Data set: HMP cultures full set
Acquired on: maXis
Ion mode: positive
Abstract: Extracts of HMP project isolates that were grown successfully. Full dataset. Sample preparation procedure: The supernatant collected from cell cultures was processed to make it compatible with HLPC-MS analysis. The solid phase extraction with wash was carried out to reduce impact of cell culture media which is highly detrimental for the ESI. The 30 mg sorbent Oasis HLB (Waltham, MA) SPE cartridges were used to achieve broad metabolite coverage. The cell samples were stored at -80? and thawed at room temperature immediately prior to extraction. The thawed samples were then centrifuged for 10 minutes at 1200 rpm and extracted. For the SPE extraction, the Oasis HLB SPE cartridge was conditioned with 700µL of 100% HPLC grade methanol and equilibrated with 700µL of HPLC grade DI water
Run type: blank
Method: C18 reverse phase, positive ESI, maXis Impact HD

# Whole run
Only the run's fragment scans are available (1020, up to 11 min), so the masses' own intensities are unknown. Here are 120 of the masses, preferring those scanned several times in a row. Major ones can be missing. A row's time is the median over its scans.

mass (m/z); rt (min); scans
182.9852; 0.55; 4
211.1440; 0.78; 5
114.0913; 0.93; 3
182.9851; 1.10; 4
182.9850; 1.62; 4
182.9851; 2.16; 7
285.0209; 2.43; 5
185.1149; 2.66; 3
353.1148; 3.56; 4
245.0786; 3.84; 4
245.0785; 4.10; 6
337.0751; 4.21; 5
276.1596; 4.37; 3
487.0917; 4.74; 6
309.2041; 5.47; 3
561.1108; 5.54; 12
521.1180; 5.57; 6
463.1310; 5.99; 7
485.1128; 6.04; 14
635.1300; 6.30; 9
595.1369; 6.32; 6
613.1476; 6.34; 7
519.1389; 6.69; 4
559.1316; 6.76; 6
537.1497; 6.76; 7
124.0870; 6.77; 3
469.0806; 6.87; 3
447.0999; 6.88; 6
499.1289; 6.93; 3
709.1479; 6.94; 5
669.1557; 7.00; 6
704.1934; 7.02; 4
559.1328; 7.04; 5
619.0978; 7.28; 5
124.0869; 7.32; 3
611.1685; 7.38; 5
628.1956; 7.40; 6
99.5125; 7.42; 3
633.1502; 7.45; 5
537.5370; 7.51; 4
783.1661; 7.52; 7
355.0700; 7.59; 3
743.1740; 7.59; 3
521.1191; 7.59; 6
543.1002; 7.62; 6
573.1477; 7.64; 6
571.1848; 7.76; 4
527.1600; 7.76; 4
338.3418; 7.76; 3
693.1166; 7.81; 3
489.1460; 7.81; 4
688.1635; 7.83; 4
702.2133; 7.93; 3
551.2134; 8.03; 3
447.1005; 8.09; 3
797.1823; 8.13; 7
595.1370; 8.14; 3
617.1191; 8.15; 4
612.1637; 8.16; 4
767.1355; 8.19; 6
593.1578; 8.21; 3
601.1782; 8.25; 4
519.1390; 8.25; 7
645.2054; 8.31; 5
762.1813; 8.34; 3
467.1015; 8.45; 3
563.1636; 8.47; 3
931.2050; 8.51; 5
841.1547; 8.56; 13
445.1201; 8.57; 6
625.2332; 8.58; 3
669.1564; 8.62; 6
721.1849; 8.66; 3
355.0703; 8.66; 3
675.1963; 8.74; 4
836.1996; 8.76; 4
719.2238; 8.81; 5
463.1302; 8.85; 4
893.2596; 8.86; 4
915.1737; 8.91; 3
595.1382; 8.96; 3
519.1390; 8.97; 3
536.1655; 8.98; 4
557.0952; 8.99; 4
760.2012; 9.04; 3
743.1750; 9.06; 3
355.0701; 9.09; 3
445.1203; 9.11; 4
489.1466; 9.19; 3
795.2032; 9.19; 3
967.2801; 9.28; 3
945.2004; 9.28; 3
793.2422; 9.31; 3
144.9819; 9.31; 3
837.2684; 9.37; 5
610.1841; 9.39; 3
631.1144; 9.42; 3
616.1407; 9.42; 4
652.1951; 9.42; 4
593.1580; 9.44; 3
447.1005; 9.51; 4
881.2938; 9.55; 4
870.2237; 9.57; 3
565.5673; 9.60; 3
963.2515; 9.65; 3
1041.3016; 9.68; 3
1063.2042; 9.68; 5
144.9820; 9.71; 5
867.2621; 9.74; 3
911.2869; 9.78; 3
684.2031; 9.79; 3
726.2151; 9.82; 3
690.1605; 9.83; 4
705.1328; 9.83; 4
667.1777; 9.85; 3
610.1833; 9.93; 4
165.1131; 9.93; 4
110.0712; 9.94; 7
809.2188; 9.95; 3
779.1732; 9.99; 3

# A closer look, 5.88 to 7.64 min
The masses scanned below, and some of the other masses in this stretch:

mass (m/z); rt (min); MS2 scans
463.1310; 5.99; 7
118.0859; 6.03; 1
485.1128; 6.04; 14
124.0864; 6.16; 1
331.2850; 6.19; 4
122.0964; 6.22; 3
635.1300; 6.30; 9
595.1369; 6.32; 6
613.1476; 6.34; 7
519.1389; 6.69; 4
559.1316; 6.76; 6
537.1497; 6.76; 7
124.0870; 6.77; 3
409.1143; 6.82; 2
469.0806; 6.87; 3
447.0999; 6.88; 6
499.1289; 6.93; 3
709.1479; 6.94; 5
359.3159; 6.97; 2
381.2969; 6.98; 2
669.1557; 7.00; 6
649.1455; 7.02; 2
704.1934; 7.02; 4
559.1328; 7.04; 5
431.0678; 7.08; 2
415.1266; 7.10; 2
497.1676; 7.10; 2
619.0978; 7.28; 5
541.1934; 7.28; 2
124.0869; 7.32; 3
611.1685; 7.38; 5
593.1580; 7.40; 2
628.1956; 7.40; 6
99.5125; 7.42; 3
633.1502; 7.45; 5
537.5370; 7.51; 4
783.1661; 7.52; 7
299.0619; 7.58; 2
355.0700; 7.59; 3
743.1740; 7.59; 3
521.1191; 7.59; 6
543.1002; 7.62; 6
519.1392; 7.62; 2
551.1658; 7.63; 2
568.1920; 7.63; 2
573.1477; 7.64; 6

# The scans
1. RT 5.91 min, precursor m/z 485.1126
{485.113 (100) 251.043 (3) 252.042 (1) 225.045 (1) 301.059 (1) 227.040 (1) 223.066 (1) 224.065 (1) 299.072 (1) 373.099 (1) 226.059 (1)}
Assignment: Tentative composition C23H21F3N2NaO3S+. This ion alone may not settle the call. (p = 0.65).
Peaks: 485.113 = precursor | 224.065 = C10H10F3NNa+

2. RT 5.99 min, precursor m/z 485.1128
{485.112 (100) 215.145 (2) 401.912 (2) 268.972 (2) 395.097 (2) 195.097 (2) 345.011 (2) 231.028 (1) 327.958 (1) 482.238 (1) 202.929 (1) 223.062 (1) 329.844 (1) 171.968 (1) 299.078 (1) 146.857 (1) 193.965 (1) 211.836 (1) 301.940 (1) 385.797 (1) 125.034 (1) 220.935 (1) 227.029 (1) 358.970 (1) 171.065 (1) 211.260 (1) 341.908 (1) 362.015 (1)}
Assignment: Tentative composition C23H21F3N2NaO3S+. This ion alone may not settle the call.

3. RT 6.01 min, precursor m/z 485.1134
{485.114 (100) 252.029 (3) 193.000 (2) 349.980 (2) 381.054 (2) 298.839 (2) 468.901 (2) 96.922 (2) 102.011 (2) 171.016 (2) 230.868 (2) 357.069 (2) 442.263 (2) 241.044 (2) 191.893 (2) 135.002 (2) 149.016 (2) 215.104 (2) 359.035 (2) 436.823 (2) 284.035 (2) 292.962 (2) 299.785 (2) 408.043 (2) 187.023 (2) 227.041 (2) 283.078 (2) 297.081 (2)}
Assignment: Tentative composition C23H21F3N2NaO3S+. This ion alone may not settle the call. (p = 0.80).
Peaks: 485.114 = precursor | 359.035 = C19H10F3O2S+ (C4H11N2NaO lost) | 102.011 = C2H3F2NNa+

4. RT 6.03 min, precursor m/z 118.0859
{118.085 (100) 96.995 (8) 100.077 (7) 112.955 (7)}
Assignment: The ion is C5H12NO2+.

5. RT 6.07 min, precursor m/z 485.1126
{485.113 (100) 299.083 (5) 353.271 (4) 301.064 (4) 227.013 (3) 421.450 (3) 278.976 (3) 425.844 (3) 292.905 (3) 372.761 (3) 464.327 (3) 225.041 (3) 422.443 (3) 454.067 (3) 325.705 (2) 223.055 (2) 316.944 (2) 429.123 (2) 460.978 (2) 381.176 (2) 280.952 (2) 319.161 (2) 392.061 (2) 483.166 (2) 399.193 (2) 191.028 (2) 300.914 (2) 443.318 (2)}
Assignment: Tentative composition C23H21F3N2NaO3S+. This ion alone may not settle the call.

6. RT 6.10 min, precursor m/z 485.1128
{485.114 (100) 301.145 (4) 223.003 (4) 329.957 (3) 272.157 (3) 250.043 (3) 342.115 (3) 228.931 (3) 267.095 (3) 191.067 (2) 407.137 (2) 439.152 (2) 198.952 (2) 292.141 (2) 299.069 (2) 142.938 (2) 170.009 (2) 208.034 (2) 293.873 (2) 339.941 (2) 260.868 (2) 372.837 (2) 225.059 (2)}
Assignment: Tentative composition C23H21F3N2NaO3S+. This ion alone may not settle the call. (p = 0.82).
Peaks: 485.114 = precursor | 208.034 = C9H6F3NNa+

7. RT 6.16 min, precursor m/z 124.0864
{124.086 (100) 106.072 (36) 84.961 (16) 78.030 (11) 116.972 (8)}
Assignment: The ion is C6H10N3+. This scan alone may not settle the call.

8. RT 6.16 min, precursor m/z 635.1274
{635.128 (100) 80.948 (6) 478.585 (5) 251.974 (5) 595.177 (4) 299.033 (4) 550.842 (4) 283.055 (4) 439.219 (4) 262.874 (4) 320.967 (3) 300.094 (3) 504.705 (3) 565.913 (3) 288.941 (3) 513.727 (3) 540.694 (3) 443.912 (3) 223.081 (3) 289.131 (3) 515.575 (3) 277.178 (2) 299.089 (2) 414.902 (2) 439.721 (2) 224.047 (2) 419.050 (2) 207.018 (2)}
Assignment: Likely siloxane background ion. This scan alone may not settle the call. (p = 0.89)

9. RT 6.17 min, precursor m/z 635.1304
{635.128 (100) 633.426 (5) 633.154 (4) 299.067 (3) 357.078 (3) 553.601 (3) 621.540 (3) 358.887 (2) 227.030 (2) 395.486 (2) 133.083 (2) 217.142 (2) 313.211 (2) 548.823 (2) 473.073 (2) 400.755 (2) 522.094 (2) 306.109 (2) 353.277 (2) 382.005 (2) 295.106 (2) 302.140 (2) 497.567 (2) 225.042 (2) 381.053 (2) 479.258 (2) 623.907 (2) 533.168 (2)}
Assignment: Likely siloxane background ion. This scan alone may not settle the call. (p = 0.90)

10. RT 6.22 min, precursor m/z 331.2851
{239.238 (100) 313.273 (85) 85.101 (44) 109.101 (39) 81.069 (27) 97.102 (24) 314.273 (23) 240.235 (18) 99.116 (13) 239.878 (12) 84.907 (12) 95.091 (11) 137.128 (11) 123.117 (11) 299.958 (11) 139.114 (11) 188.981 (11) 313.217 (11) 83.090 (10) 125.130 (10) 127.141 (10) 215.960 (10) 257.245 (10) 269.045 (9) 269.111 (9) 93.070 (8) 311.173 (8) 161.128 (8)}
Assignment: Ion C19H39O4+, likely [M+H]+ of C19H38O4; structure open.

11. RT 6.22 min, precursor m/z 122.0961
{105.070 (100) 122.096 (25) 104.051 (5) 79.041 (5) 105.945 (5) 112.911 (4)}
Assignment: The ion is C8H12N+. (p = 1.00).
Peaks: 122.096 = precursor | 105.070 = C8H9+ (NH3 lost)

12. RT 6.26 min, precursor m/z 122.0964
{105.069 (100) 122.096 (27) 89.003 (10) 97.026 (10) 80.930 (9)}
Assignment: The ion is C8H12N+. (p = 1.00).
Peaks: 122.096 = precursor | 105.069 = C8H9+ (NH3 lost)

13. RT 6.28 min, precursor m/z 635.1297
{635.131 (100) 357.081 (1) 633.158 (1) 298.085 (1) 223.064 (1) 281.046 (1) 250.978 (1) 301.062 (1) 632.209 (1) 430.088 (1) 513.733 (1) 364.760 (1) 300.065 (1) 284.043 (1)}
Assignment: Likely siloxane background ion. This scan alone may not settle the call. (p = 0.93)

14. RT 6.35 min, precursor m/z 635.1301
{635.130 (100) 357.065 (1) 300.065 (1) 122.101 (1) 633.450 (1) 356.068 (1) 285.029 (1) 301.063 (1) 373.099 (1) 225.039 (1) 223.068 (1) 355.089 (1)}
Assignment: Likely siloxane background ion. This scan alone may not settle the call. (p = 0.90)

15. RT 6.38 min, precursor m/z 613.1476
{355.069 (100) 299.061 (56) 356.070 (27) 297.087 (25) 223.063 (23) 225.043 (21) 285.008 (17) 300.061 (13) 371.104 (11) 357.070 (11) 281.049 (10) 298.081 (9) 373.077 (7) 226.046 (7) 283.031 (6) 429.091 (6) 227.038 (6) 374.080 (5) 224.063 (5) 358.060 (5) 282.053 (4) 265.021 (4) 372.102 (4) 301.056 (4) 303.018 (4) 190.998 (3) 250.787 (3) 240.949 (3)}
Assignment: Likely siloxane background ion. (p = 0.95)

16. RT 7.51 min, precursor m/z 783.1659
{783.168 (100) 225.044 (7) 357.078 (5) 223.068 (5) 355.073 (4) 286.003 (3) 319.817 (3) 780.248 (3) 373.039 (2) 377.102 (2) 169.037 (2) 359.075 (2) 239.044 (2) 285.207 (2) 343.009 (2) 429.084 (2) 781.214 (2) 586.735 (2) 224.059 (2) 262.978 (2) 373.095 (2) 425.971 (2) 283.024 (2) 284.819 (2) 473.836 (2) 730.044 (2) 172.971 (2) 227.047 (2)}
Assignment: Likely siloxane background ion. This scan alone may not settle the call. (p = 0.93)

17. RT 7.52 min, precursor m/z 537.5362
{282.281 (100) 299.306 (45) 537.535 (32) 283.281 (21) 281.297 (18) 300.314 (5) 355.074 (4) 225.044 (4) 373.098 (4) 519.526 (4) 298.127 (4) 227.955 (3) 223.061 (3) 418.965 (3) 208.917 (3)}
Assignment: The ion is C34H69N2O2+. This scan alone may not settle the call.

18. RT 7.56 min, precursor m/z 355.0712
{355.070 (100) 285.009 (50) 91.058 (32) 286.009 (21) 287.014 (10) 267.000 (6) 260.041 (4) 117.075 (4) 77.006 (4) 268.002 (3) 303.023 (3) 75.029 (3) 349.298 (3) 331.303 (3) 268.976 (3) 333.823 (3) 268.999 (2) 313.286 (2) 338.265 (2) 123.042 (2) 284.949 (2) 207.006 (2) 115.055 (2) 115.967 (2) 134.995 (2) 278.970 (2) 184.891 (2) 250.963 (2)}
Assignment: Likely siloxane background ion. (p = 0.95)

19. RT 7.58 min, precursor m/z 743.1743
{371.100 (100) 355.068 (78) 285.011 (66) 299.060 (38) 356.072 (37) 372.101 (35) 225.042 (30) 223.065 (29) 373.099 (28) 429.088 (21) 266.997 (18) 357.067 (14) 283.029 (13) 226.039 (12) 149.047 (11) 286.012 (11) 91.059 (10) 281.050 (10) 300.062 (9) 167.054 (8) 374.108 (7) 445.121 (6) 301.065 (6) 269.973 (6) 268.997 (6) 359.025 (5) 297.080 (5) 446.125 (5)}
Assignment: Likely siloxane background ion. (p = 0.95)

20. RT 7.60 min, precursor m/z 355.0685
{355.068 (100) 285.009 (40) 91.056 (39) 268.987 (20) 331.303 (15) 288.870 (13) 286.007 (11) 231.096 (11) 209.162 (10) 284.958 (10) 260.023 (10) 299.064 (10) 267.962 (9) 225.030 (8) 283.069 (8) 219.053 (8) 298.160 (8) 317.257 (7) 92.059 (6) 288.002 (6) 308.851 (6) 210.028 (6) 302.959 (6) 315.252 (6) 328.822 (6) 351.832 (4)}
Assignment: Likely siloxane background ion. This scan alone may not settle the call. (p = 0.93)

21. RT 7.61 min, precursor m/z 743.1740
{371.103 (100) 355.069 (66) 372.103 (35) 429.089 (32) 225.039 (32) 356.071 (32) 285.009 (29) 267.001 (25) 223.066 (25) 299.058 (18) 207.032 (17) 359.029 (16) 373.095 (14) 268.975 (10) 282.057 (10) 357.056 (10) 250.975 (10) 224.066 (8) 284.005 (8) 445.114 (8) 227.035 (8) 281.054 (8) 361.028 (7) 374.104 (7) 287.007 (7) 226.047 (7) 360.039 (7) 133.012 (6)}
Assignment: Likely siloxane background ion. (p = 0.95)

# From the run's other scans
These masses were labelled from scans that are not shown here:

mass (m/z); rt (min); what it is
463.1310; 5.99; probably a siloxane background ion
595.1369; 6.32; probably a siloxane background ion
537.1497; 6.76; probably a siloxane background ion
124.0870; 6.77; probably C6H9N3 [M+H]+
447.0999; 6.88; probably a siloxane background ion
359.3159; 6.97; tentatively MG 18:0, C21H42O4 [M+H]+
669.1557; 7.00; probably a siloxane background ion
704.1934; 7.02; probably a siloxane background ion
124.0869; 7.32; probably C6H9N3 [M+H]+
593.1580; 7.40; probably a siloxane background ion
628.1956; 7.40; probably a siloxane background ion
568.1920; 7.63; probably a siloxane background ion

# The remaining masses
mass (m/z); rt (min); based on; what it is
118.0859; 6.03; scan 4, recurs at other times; probably C5H12NO2+ (perhaps background, or a peak's tail)
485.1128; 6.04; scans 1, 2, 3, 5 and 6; tentatively C23H21F3N2NaO3S+
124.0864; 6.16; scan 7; probably C6H10N3+
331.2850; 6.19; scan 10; probably C19H38O4 [M+H]+
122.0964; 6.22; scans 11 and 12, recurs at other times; C8H12N+ (perhaps background, or a peak's tail)
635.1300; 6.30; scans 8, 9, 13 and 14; probably a siloxane background ion
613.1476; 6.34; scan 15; probably a siloxane background ion
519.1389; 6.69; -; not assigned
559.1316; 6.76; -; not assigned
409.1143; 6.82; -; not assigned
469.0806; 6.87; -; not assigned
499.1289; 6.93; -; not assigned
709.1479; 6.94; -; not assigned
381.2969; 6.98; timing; probably [M+Na]+ of the molecule that gives 359.3159 (tentatively MG 18:0)
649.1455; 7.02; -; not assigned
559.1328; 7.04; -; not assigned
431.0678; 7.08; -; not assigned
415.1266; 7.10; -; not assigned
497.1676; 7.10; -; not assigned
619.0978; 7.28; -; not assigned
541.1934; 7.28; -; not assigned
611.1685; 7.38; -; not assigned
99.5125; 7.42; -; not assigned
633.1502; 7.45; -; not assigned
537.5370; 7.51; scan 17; probably C34H69N2O2+
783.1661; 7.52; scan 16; probably a siloxane background ion
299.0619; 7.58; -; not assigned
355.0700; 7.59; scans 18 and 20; probably a siloxane background ion
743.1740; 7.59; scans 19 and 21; probably a siloxane background ion
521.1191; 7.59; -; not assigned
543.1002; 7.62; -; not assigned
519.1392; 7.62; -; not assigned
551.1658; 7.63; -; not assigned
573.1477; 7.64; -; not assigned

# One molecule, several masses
- At 6.97 min, 2 masses probably come from one molecule, tentatively MG 18:0 (C21H42O4): 359.3159 [M+H]+ and 381.2969 [M+Na]+.